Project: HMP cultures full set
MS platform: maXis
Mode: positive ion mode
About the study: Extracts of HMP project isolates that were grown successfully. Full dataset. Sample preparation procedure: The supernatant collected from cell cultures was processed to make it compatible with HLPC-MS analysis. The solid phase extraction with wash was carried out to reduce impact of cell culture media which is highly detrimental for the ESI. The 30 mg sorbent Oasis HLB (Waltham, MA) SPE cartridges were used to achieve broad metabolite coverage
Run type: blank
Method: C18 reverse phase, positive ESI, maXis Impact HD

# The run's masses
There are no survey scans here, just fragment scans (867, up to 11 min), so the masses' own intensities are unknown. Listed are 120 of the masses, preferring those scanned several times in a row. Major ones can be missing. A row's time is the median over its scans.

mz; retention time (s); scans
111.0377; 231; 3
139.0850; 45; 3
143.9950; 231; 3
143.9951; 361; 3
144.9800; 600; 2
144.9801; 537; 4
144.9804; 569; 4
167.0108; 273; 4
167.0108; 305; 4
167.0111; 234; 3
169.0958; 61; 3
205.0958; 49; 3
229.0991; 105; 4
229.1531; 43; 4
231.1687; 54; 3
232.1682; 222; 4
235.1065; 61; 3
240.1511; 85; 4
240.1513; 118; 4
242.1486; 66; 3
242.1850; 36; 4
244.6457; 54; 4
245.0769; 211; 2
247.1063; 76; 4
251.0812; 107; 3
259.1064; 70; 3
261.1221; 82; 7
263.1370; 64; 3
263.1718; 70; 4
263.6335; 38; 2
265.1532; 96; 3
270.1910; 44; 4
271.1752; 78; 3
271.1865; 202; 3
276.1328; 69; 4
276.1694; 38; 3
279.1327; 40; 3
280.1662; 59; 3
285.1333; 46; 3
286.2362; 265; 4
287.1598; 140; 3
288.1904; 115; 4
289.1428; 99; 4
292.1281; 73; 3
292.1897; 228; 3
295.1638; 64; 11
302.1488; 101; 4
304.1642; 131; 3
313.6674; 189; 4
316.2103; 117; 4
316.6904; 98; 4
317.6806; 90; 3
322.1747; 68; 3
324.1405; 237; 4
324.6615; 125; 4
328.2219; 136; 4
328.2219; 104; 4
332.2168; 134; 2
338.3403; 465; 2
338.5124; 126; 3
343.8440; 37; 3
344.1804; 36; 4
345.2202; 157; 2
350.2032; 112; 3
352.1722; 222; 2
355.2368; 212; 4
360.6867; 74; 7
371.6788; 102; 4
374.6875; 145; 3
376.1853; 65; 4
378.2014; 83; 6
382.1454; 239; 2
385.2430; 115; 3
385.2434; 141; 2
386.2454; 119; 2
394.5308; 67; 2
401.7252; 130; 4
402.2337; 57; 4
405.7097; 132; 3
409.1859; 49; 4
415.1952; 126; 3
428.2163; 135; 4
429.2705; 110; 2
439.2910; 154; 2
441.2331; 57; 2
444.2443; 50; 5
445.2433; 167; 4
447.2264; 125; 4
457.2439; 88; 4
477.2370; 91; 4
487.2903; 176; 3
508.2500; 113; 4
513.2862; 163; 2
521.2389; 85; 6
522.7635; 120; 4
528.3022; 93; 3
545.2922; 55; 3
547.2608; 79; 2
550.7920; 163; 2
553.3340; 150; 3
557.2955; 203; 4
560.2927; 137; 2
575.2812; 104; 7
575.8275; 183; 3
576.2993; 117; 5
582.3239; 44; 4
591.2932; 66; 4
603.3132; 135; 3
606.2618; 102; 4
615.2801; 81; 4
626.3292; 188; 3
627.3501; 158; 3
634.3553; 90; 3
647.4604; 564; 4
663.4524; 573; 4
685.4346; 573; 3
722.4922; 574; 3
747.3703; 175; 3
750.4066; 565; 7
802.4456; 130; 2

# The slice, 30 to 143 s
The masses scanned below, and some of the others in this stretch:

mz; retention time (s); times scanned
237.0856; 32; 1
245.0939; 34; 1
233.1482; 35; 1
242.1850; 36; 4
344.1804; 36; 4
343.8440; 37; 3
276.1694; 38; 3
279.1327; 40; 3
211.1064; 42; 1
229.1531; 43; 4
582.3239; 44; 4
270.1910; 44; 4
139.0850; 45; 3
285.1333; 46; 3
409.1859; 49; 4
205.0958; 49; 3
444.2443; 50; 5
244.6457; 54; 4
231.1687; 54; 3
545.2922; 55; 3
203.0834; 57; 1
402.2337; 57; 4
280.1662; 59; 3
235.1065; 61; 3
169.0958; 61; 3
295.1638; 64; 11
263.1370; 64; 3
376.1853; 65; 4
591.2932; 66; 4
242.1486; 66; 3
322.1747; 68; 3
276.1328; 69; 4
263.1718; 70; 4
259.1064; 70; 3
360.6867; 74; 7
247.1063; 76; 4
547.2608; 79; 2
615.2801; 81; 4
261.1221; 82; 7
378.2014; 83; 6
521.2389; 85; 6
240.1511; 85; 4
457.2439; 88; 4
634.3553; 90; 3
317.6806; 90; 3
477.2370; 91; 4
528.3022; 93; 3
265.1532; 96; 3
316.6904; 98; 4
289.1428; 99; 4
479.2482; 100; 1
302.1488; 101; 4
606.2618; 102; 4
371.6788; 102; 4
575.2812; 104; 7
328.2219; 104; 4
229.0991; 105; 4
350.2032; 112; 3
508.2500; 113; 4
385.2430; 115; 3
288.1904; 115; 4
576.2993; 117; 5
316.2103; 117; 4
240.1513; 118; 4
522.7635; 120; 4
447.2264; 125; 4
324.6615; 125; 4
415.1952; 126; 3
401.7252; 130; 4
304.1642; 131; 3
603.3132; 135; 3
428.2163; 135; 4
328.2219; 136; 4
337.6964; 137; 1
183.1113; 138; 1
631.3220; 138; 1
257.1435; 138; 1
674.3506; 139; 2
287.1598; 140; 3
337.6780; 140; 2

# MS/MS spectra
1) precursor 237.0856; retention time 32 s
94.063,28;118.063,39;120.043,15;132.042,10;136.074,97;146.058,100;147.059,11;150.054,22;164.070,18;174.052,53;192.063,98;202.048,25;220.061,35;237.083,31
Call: Putatively Formylkynurenine (C11H12N2O4, [M+H]+): NC(CC(=O)c1ccccc1NC=O)C(=O)O. Class: Organic oxygen compounds > Organooxygen compounds.
Fragment ions: 94.063 C6H8N+ | 118.063 C8H8N+ | 120.043 C7H6NO+ (piece *c1ccccc1NC=O) | 136.074 C8H10NO+ | 146.058 C9H8NO+ (loss of C2H5NO3) | 150.054 C8H8NO2+ (piece *C(=O)c1ccccc1NC=O) | 164.070 C9H10NO2+ (piece *CC(=O)c1ccccc1NC=O) | 174.052 C10H8NO2+ (loss of CH5NO2) | 192.063 C10H10NO3+ (loss of CH3NO) | 202.048 C11H8NO3+ (loss of H2O + NH3) | 237.083 C11H13N2O4+ (precursor)

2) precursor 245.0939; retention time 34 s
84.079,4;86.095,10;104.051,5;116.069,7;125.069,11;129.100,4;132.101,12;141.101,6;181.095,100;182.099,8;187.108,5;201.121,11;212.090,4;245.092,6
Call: Ion C10H17N2O3S+, likely [M+H]+ of C10H16N2O3S; structure open. (p = 0.88). Class: Carboxylic acids and derivatives.
Candidates for C10H16N2O3S [M+H]+, with the chance of each: Cyclo(L-Pro-OMet), C[S+]([O-])CCC1NC(=O)C2CCCN2C1=O 0.41 | something else 0.59
Fragment ions: 84.079 C5H10N+ | 86.095 C5H12N+ | 104.051 C4H10NS+ | 116.069 C5H10NO2+ | 125.069 C6H9N2O+ | 129.100 C6H13N2O+ | 132.101 C6H14NO2+ | 141.101 C7H13N2O+ | 181.095 C9H13N2O2+ (loss of CH4OS) | 201.121 C9H17N2O3+ (loss of CS) | 245.092 C10H17N2O3S+ (precursor)

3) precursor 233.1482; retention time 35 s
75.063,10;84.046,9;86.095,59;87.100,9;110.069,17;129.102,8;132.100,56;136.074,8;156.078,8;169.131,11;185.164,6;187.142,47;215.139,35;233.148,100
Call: Ion C10H21N2O4+, likely [M+H]+ of C10H20N2O4; structure open. (p = 0.96). Class: Carboxylic acids and derivatives.
Candidates for C10H20N2O4 [M+H]+, with the chance of each: Threonylleucine, CC(C)CC(NC(=O)C(N)C(C)O)C(=O)O 0.06 | Thr-Ile, CCC(C)C(NC(=O)C(N)C(C)O)C(=O)O 0.04 | something else 0.90
Fragment ions: 86.095 C5H12N+ | 129.102 C6H13N2O+ | 132.100 C6H14NO2+ | 136.074 C8H10NO+ | 169.131 C9H17N2O+ (loss of CH2O2 + H2O) | 187.142 C9H19N2O2+ (loss of CH2O2) | 233.148 C10H21N2O4+ (precursor)

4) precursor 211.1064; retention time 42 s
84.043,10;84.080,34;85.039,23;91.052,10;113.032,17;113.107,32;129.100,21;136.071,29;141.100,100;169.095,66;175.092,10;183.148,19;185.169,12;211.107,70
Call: Composition C10H15N2O3+; not identified further. (p = 0.99). Class: Carboxylic acids and derivatives. May be an in-source fragment.
Fragment ions: 84.043 C4H6NO+ | 84.080 C5H10N+ | 85.039 C3H5N2O+ | 91.052 C7H7+ | 113.107 C6H13N2+ (loss of C4H2O3) | 129.100 C6H13N2O+ (loss of C4H2O2) | 141.100 C7H13N2O+ (loss of C3H2O2) | 169.095 C8H13N2O2+ (loss of C2H2O) | 211.107 C10H15N2O3+ (precursor)

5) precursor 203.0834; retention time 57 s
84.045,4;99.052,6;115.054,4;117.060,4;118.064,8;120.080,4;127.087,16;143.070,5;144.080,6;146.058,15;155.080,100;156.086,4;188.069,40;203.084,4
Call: Ion C8H15N2O2S+, likely [M+H]+ of C8H14N2O2S; structure open. (p = 0.98).
Fragment ions: 118.064 C8H8N+ | 155.080 C7H11N2O2+ (loss of CH4S) | 203.084 C8H15N2O2S+ (precursor)

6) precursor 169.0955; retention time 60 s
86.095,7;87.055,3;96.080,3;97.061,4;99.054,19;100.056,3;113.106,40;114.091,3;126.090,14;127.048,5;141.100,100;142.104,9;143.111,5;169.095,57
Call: Composition C8H13N2O2+; not identified further. (p = 0.99). Class: Carboxylic acids and derivatives.
Fragment ions: 86.095 C5H12N+ (loss of C3HNO2) | 99.054 C4H7N2O+ (loss of C4H6O) | 113.106 C6H13N2+ (loss of C2O2) | 126.090 C7H12NO+ (loss of HNCO) | 141.100 C7H13N2O+ (loss of CO) | 169.095 C8H13N2O2+ (precursor)

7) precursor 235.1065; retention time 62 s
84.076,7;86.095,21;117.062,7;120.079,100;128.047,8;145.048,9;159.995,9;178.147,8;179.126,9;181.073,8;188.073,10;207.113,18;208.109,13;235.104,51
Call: Ion C12H15N2O3+, likely [M+H]+ of C12H14N2O3; structure open. (p = 0.92).
Candidates, with the chance of each: Ser-phe, NC(CO)C(=O)NC(Cc1ccccc1)C(=O)O as [M+H-H2O]+ 0.09 | CYCLO(-PHE-SER), O=C1NC(Cc2ccccc2)C(=O)NC1CO as [M+H]+ 0.05 | something else 0.86
Fragment ions: 181.073 C12H9N2+ (loss of 3 H2O) | 235.104 C12H15N2O3+ (precursor)

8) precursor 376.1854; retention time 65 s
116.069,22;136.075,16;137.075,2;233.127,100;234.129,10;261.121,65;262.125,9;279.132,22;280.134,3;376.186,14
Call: Ion C19H26N3O5+, likely [M+H]+ of C19H25N3O5; structure open. (p = 0.96).
Candidates for C19H25N3O5 [M+H]+, with the chance of each: Pro-Tyr-Pro, O=C(NC(Cc1ccc(O)cc1)C(=O)N1CCCC1C(=O)O)C1CCCN1 0.46 | Tyr-Pro-Pro, NC(Cc1ccc(O)cc1)C(=O)N1CCCC1C(=O)N1CCCC1C(=O)O 0.06 | something else 0.48
Fragment ions: 116.069 C5H10NO2+ | 136.075 C8H10NO+ | 233.127 C13H17N2O2+ | 261.121 C14H17N2O3+ | 279.132 C14H19N2O4+ (loss of C5H7NO) | 376.186 C19H26N3O5+ (precursor)

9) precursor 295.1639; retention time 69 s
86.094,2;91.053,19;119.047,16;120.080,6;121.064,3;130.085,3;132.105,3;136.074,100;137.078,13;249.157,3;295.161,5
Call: Formula C15H22N2O4, ion [M+H]+. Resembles H-Tyr-Leu-OH (CC(C)CC(NC(=O)C(N)Cc1ccc(O)cc1)C(=O)O) but not peak for peak; possibly an isomer. The isomer H-Tyr-Ile-OH (CCC(C)C(NC(=O)C(N)Cc1ccc(O)cc1)C(=O)O) fits about as well. Compound class: Organic acids and derivatives > Carboxylic acids and derivatives.
Fragment ions: 91.053 C7H7+ | 121.064 C8H9O+ | 130.085 C6H12NO2+ | 136.074 C8H10NO+ | 249.157 C14H21N2O2+ (loss of CH2O2) | 295.161 C15H23N2O4+ (precursor)

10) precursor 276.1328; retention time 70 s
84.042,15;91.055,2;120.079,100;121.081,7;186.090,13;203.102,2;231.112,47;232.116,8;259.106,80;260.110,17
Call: Composition C14H18N3O3+; not identified further. (p = 1.00). Class: Carboxylic acids and derivatives.
Fragment ions: 186.090 C12H12NO+ (loss of C2H6N2O2) | 231.112 C13H15N2O2+ (loss of CH3NO) | 259.106 C14H15N2O3+ (loss of NH3)

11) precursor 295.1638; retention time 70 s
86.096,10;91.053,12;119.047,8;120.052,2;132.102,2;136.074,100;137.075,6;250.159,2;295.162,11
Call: Composition C15H23N2O4+; not identified further. (p = 1.00). Class: Carboxylic acids and derivatives.
Fragment ions: 86.096 C5H12N+ | 91.053 C7H7+ | 119.047 C8H7O+ | 136.074 C8H10NO+ | 295.162 C15H23N2O4+ (precursor)

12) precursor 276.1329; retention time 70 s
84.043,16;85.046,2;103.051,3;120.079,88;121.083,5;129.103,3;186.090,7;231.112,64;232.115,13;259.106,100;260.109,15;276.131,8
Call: Composition C14H18N3O3+; not identified further. (p = 1.00). Class: Carboxylic acids and derivatives.
Fragment ions: 84.043 C4H6NO+ | 186.090 C12H12NO+ (loss of C2H6N2O2) | 259.106 C14H15N2O3+ (loss of NH3) | 276.131 C14H18N3O3+ (precursor)

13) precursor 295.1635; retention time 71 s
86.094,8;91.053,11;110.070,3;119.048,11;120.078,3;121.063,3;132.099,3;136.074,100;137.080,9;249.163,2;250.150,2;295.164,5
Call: H-Tyr-Leu-OH, C15H22N2O4, [M+H]+, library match (level 2). SMILES CC(C)CC(NC(=O)C(N)Cc1ccc(O)cc1)C(=O)O Ambiguous: H-Tyr-Ile-OH (CCC(C)C(NC(=O)C(N)Cc1ccc(O)cc1)C(=O)O) fits too. Class: Carboxylic acids and derivatives.
Fragment ions: 91.053 C7H7+ | 119.048 C8H7O+ | 121.063 C8H9O+ | 136.074 C8H10NO+ | 295.164 C15H23N2O4+ (precursor)

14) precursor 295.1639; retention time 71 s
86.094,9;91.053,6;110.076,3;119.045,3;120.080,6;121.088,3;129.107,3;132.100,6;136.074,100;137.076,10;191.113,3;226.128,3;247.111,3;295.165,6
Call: Composition C15H23N2O4+; not identified further. (p = 1.00). Class: Carboxylic acids and derivatives.
Fragment ions: 91.053 C7H7+ | 132.100 C6H14NO2+ | 136.074 C8H10NO+ | 295.165 C15H23N2O4+ (precursor)

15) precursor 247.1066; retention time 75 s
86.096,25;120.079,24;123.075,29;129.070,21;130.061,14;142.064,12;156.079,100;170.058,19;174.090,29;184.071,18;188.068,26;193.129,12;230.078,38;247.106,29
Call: Ion C13H15N2O3+, likely [M+H]+ of C13H14N2O3; structure open. (p = 0.89).
Candidates for C13H14N2O3 [M+H]+, with the chance of each: O=C(O)C1Cc2c([nH]c3ccccc23)C(CO)N1 0.44 | 2-amino-5-(1H-indol-3-yl)-4-oxopentanoic acid, NC(CC(=O)Cc1c[nH]c2ccccc12)C(=O)O 0.09 | 3-(3-acetylindol-3-yl)-2-aminopropanoic acid, CC(=O)C1(CC(N)C(=O)O)C=Nc2ccccc21 0.06 | Hyrtioreticulin C, CC1NC(C(=O)O)Cc2c[nH]c3ccc(O)c1c23 0.05 | something else 0.36
Fragment ions: 142.064 C10H8N+ | 156.079 C11H10N+ (loss of C2H5NO3) | 170.058 C11H8NO+ (loss of C2H7NO2) | 174.090 C11H12NO+ (loss of C2H3NO2) | 188.068 C11H10NO2+ (loss of C2H5NO) | 230.078 C13H12NO3+ (loss of NH3) | 247.106 C13H15N2O3+ (precursor)

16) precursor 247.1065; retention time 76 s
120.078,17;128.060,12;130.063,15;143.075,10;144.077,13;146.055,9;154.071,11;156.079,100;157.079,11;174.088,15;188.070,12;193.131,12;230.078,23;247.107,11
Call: Ion C13H15N2O3+, likely [M+H]+ of C13H14N2O3; structure open. (p = 0.93).
Candidates for C13H14N2O3 [M+H]+, with the chance of each: O=C(O)C1Cc2c([nH]c3ccccc23)C(CO)N1 0.50 | O=C(O)C1Cc2c([nH]c3ccccc23)CN1CO 0.04 | N-Acetyltryptophan, CC(=O)NC(Cc1c[nH]c2ccccc12)C(=O)O 0.03 | something else 0.43
Fragment ions: 130.063 C9H8N+ | 156.079 C11H10N+ (loss of C2H5NO3) | 188.070 C11H10NO2+ (loss of C2H5NO) | 230.078 C13H12NO3+ (loss of NH3) | 247.107 C13H15N2O3+ (precursor)

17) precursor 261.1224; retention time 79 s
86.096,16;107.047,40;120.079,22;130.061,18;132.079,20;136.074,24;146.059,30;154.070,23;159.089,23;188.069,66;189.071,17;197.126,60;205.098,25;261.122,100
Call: Composition C14H17N2O3+; not identified further. May be an in-source fragment. (p = 0.96).
Fragment ions: 86.096 C5H12N+ | 132.079 C9H10N+ | 136.074 C8H10NO+ | 146.059 C9H8NO+ | 159.089 C10H11N2+ | 188.069 C11H10NO2+ (loss of C3H7NO) | 261.122 C14H17N2O3+ (precursor)

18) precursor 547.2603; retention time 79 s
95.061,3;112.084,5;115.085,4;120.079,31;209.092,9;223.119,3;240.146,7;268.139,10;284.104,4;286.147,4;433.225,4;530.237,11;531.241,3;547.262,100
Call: Low-mass fragments fit 115.085 C5H11N2O+.

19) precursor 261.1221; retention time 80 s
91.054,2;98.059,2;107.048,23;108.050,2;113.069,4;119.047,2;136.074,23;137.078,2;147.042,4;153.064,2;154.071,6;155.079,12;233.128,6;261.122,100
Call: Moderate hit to cyclo(tyrosyl-prolyl), O=C1C(Cc2ccc(O)cc2)N=C(O)C2CCCN12; C14H16N2O3 as [M+H]+. The formula is firmer than the structure. (Organic acids and derivatives > Carboxylic acids and derivatives).
Fragment ions: 91.054 C7H7+ | 98.059 C5H8NO+ | 107.048 C7H7O+ | 113.069 C5H9N2O+ | 136.074 C8H10NO+ | 147.042 C9H7O2+ | 153.064 C7H9N2O2+ | 154.071 C7H10N2O2+• | 155.079 C7H11N2O2+ | 233.128 C13H17N2O2+ (loss of CO) | 261.122 C14H17N2O3+ (precursor)

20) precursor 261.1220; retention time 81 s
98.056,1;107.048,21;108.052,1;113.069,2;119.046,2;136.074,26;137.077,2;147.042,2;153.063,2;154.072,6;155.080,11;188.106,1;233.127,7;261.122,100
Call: [M+H]+ of C14H16N2O3. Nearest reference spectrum cyclo(tyrosyl-prolyl), c1cc(CC2N=C(O)C3CCCN3C2=O)ccc1O; the fit is partial, so an isomer is as likely. (Carboxylic acids and derivatives).
Fragment ions: 107.048 C7H7O+ | 113.069 C5H9N2O+ | 136.074 C8H10NO+ | 147.042 C9H7O2+ | 153.063 C7H9N2O2+ | 154.072 C7H10N2O2+• | 155.080 C7H11N2O2+ | 188.106 C12H14NO+ (loss of C2H3NO2) | 233.127 C13H17N2O2+ (loss of CO) | 261.122 C14H17N2O3+ (precursor)

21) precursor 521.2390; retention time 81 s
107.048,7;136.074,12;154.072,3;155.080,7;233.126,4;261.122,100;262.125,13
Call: Appears at about the same time as scan 19, and together they fit one molecule, C14H16N2O3, as [M+H]+ there and [2M+H]+ here. So this ion is probably C28H33N4O6+.
Fragment ions: 107.048 C7H7O+ | 136.074 C8H10NO+ | 155.080 C7H11N2O2+ | 261.122 C14H17N2O3+

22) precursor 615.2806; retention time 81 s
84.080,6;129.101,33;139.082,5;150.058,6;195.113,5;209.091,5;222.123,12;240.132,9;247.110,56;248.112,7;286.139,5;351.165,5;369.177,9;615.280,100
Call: Level 4: C32H35FN8O4 | [M+H]+.
Fragment ions: 84.080 C5H10N+ | 129.101 C6H13N2O+ | 150.058 C8H7FN2+• | 195.113 C7H16FN2O3+ | 615.280 C32H36FN8O4+ (precursor)

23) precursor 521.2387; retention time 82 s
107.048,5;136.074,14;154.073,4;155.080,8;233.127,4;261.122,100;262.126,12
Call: Appears at about the same time as scan 19, and together they fit one molecule, C14H16N2O3, as [M+H]+ there and [2M+H]+ here. That would make the ion C28H33N4O6+.
Fragment ions: 107.048 C7H7O+ | 136.074 C8H10NO+ | 155.080 C7H11N2O2+ | 261.122 C14H17N2O3+

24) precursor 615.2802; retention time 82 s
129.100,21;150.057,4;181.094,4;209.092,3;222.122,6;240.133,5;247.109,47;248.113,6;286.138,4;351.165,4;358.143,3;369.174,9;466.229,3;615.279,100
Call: Ion C26H43N6O9S+, likely [M+H]+ of C26H42N6O9S; structure open. (p = 0.93). Class: Polypeptides.
Candidates for C26H42N6O9S [M+H]+, with the chance of each: CSCCC(NC(=O)C1CCCN1C(=O)C(CCC(=O)O)NC(=O)C(CCCCN)NC(=O)C1CCC(=O)N1)C(=O)O (in silico) 0.23 | something else 0.77
Fragment ions: 129.100 C6H13N2O+ | 150.057 C5H12NO2S+ | 209.092 C7H17N2O3S+ | 222.122 C11H16N3O2+ | 240.133 C11H18N3O3+ | 286.138 C12H20N3O5+ | 351.165 C13H27N4O5S+ | 369.174 C16H25N4O6+ | 615.279 C26H43N6O9S+ (precursor)

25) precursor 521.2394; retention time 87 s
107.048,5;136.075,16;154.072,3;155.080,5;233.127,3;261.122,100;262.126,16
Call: Appears at about the same time as scan 19, and the two masses fit one molecule, C14H16N2O3, as [M+H]+ there and [2M+H]+ here. That would make the ion C28H33N4O6+.
Fragment ions: 107.048 C7H7O+ | 136.075 C8H10NO+ | 155.080 C7H11N2O2+ | 261.122 C14H17N2O3+

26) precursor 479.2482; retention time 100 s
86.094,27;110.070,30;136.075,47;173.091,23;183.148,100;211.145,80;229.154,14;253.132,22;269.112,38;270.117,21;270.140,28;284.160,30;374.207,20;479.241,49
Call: Ion C23H35N4O7+, likely [M+H]+ of C23H34N4O7; structure open. (p = 0.95). Class: Polypeptides.
Candidates for C23H34N4O7 [M+H]+, with the chance of each: CCC(C)C(NC(=O)C1CCCN1)C(=O)NC(Cc1ccc(O)cc1)C(=O)NC(CO)C(=O)O (in silico) 0.06 | CC(C)CC(NC(=O)C1CCCN1)C(=O)NC(Cc1ccc(O)cc1)C(=O)NC(CO)C(=O)O (in silico) 0.04 | something else 0.90
Fragment ions: 110.070 C5H8N3+ | 136.075 C8H10NO+ | 173.091 C7H13N2O3+ | 183.148 C10H19N2O+ | 211.145 C16H19+ | 229.154 C14H19N3+• | 253.132 C16H17N2O+ | 269.112 C15H15N3O2+• | 270.117 C12H18N2O5+• | 479.241 C23H35N4O7+ (precursor)

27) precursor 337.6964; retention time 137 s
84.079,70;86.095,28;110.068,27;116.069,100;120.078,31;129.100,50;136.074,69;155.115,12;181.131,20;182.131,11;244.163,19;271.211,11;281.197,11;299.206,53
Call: Low-mass fragments fit 116.069 C5H10NO2+, 86.095 C5H12N+. Possible markers: 86.095 (leucine or isoleucine immonium).

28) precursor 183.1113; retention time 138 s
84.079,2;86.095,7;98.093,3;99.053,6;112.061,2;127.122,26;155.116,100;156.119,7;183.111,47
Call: Ion C9H15N2O2+, likely [M+H]+ of C9H14N2O2; structure open. (p = 0.77).
Candidates for C9H14N2O2 [M+H]+, with the chance of each: Cyclo(dehydroala-Leu), C=C1NC(=O)C(CC(C)C)NC1=O 0.25 | Brevibactin B, CC=C1NC(=O)C(C(C)C)NC1=O 0.04 | something else 0.71
Fragment ions: 86.095 C5H12N+ (loss of C4H3NO2) | 127.122 C7H15N2+ (loss of C2O2) | 155.116 C8H15N2O+ (loss of CO) | 183.111 C9H15N2O2+ (precursor)

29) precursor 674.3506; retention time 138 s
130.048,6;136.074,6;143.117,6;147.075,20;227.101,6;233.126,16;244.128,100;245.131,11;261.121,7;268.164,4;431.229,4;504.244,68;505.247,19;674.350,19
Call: Tentatively CC(N)C(=O)NC(C(=O)N1CCCC1C(=O)NC(Cc1ccc(O)cc1)C(=O)N1CCCC1C(=O)NC(CCC(N)=O)C(=O)O)C(C)C or a related isomer (C32H47N7O9, [M+H]+). (p = 0.51).
Fragment ions: 130.048 C5H8NO3+ | 136.074 C8H10NO+ | 143.117 C7H15N2O+ | 147.075 C5H11N2O3+ | 233.126 C13H17N2O2+ | 261.121 C14H17N2O3+ | 268.164 C13H22N3O3+ | 431.229 C27H31N2O3+ | 504.244 C29H34N3O5+ | 674.350 C32H48N7O9+ (precursor)

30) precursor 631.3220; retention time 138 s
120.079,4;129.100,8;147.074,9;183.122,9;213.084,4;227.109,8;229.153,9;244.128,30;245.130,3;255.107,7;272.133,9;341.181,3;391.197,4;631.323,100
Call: Low-mass fragments fit 147.074 C5H11N2O3+.

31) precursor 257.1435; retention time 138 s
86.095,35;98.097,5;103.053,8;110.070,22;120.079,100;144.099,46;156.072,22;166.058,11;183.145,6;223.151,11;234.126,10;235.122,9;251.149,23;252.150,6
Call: Low-mass fragments fit 86.095 C5H12N+. Possible markers: 86.095 (leucine or isoleucine immonium).

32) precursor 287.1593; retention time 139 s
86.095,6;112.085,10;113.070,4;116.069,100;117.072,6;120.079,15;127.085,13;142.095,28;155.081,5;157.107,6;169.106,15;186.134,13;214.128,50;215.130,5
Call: Low-mass fragments fit 116.069 C5H10NO2+, 86.095 C5H12N+.

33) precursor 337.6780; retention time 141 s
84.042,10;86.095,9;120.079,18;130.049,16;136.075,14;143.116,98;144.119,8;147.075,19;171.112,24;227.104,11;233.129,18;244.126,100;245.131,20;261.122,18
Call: Low-mass fragments fit 136.075 C8H10NO+, 130.049 C5H8NO3+, 86.095 C5H12N+.

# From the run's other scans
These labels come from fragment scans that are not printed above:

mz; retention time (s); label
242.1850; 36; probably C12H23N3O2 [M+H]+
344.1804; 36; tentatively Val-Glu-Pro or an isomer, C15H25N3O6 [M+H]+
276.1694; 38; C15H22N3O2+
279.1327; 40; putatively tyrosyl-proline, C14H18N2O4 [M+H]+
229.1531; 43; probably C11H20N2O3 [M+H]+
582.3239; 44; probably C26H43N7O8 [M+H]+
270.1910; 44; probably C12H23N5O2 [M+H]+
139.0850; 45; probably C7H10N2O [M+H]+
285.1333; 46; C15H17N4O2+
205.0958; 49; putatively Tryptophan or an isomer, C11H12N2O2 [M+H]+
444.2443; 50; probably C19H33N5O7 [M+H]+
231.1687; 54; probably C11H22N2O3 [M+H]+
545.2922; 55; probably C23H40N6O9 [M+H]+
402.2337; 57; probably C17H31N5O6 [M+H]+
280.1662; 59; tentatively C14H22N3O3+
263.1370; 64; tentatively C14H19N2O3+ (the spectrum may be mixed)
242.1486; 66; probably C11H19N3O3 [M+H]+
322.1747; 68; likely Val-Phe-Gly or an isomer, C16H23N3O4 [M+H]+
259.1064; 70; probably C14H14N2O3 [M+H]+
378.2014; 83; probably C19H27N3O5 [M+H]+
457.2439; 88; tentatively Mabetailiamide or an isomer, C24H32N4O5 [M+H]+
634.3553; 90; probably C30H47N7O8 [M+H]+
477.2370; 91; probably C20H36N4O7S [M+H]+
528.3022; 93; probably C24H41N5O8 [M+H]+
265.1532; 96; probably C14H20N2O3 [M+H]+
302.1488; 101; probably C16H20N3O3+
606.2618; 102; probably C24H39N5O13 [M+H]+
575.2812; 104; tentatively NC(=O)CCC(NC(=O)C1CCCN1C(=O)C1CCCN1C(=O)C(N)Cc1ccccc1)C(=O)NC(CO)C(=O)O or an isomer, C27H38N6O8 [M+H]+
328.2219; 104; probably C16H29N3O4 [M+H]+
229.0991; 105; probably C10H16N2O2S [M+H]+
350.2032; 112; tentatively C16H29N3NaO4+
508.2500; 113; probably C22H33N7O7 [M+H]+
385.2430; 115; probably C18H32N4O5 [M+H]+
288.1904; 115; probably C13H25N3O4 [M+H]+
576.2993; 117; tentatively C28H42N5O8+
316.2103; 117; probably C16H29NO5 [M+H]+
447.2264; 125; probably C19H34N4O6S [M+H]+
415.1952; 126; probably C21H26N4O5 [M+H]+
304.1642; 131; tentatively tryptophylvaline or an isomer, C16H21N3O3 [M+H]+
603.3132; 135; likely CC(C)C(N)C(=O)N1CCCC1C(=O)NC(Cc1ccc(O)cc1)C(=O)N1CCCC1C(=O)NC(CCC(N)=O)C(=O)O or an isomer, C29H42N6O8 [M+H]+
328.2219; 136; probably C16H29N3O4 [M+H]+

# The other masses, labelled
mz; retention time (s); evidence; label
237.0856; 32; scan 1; putatively Formylkynurenine, C11H12N2O4 [M+H]+
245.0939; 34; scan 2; probably C10H16N2O3S [M+H]+
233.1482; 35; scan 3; probably C10H20N2O4 [M+H]+
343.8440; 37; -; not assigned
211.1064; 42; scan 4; C10H15N2O3+
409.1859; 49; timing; probably [2M+H]+ of the molecule that gives 205.0958 (putatively Tryptophan or an isomer)
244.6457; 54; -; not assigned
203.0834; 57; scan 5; probably C8H14N2O2S [M+H]+
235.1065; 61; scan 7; probably C12H14N2O3 [M+H]+
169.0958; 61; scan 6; C8H13N2O2+
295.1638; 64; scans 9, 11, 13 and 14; putatively H-Tyr-Leu-OH or an isomer, C15H22N2O4 [M+H]+
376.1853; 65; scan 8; probably C19H25N3O5 [M+H]+
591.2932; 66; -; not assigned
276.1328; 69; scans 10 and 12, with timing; probably [M+NH4]+ of the molecule that gives 259.1064 (C14H14N2O3)
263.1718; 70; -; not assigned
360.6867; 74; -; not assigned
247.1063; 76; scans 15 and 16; probably C13H14N2O3 [M+H]+
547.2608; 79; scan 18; not assigned
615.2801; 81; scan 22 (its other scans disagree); probably C32H35FN8O4 [M+H]+
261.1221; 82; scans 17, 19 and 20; tentatively cyclo(tyrosyl-prolyl) or an isomer, C14H16N2O3 [M+H]+
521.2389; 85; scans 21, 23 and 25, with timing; probably [2M+H]+ of the molecule that gives 261.1221 (tentatively cyclo(tyrosyl-prolyl) or an isomer)
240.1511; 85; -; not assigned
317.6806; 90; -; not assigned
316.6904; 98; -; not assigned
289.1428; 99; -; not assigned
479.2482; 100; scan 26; probably C23H34N4O7 [M+H]+
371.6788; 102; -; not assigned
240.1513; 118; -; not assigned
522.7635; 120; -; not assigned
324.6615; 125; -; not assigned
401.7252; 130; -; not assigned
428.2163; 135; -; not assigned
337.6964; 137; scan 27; not assigned
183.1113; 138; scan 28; probably C9H14N2O2 [M+H]+
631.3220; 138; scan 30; not assigned
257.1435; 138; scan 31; not assigned
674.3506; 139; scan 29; tentatively CC(N)C(=O)NC(C(=O)N1CCCC1C(=O)NC(Cc1ccc(O)cc1)C(=O)N1CCCC1C(=O)NC(CCC(N)=O)C(=O)O)C(C)C or an isomer, C32H47N7O9 [M+H]+
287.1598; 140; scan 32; not assigned
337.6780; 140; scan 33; not assigned

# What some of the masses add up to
- At 49 s, 2 masses probably come from one molecule, putatively Tryptophan or an isomer (C11H12N2O2): 205.0958 [M+H]+ and 409.1859 [2M+H]+.
- At 70 s, 2 masses probably come from one molecule, C14H14N2O3: 259.1064 [M+H]+ and 276.1328 [M+NH4]+.
- At 82 s, 2 masses probably come from one molecule, tentatively cyclo(tyrosyl-prolyl) or an isomer (C14H16N2O3): 261.1221 [M+H]+ and 521.2389 [2M+H]+.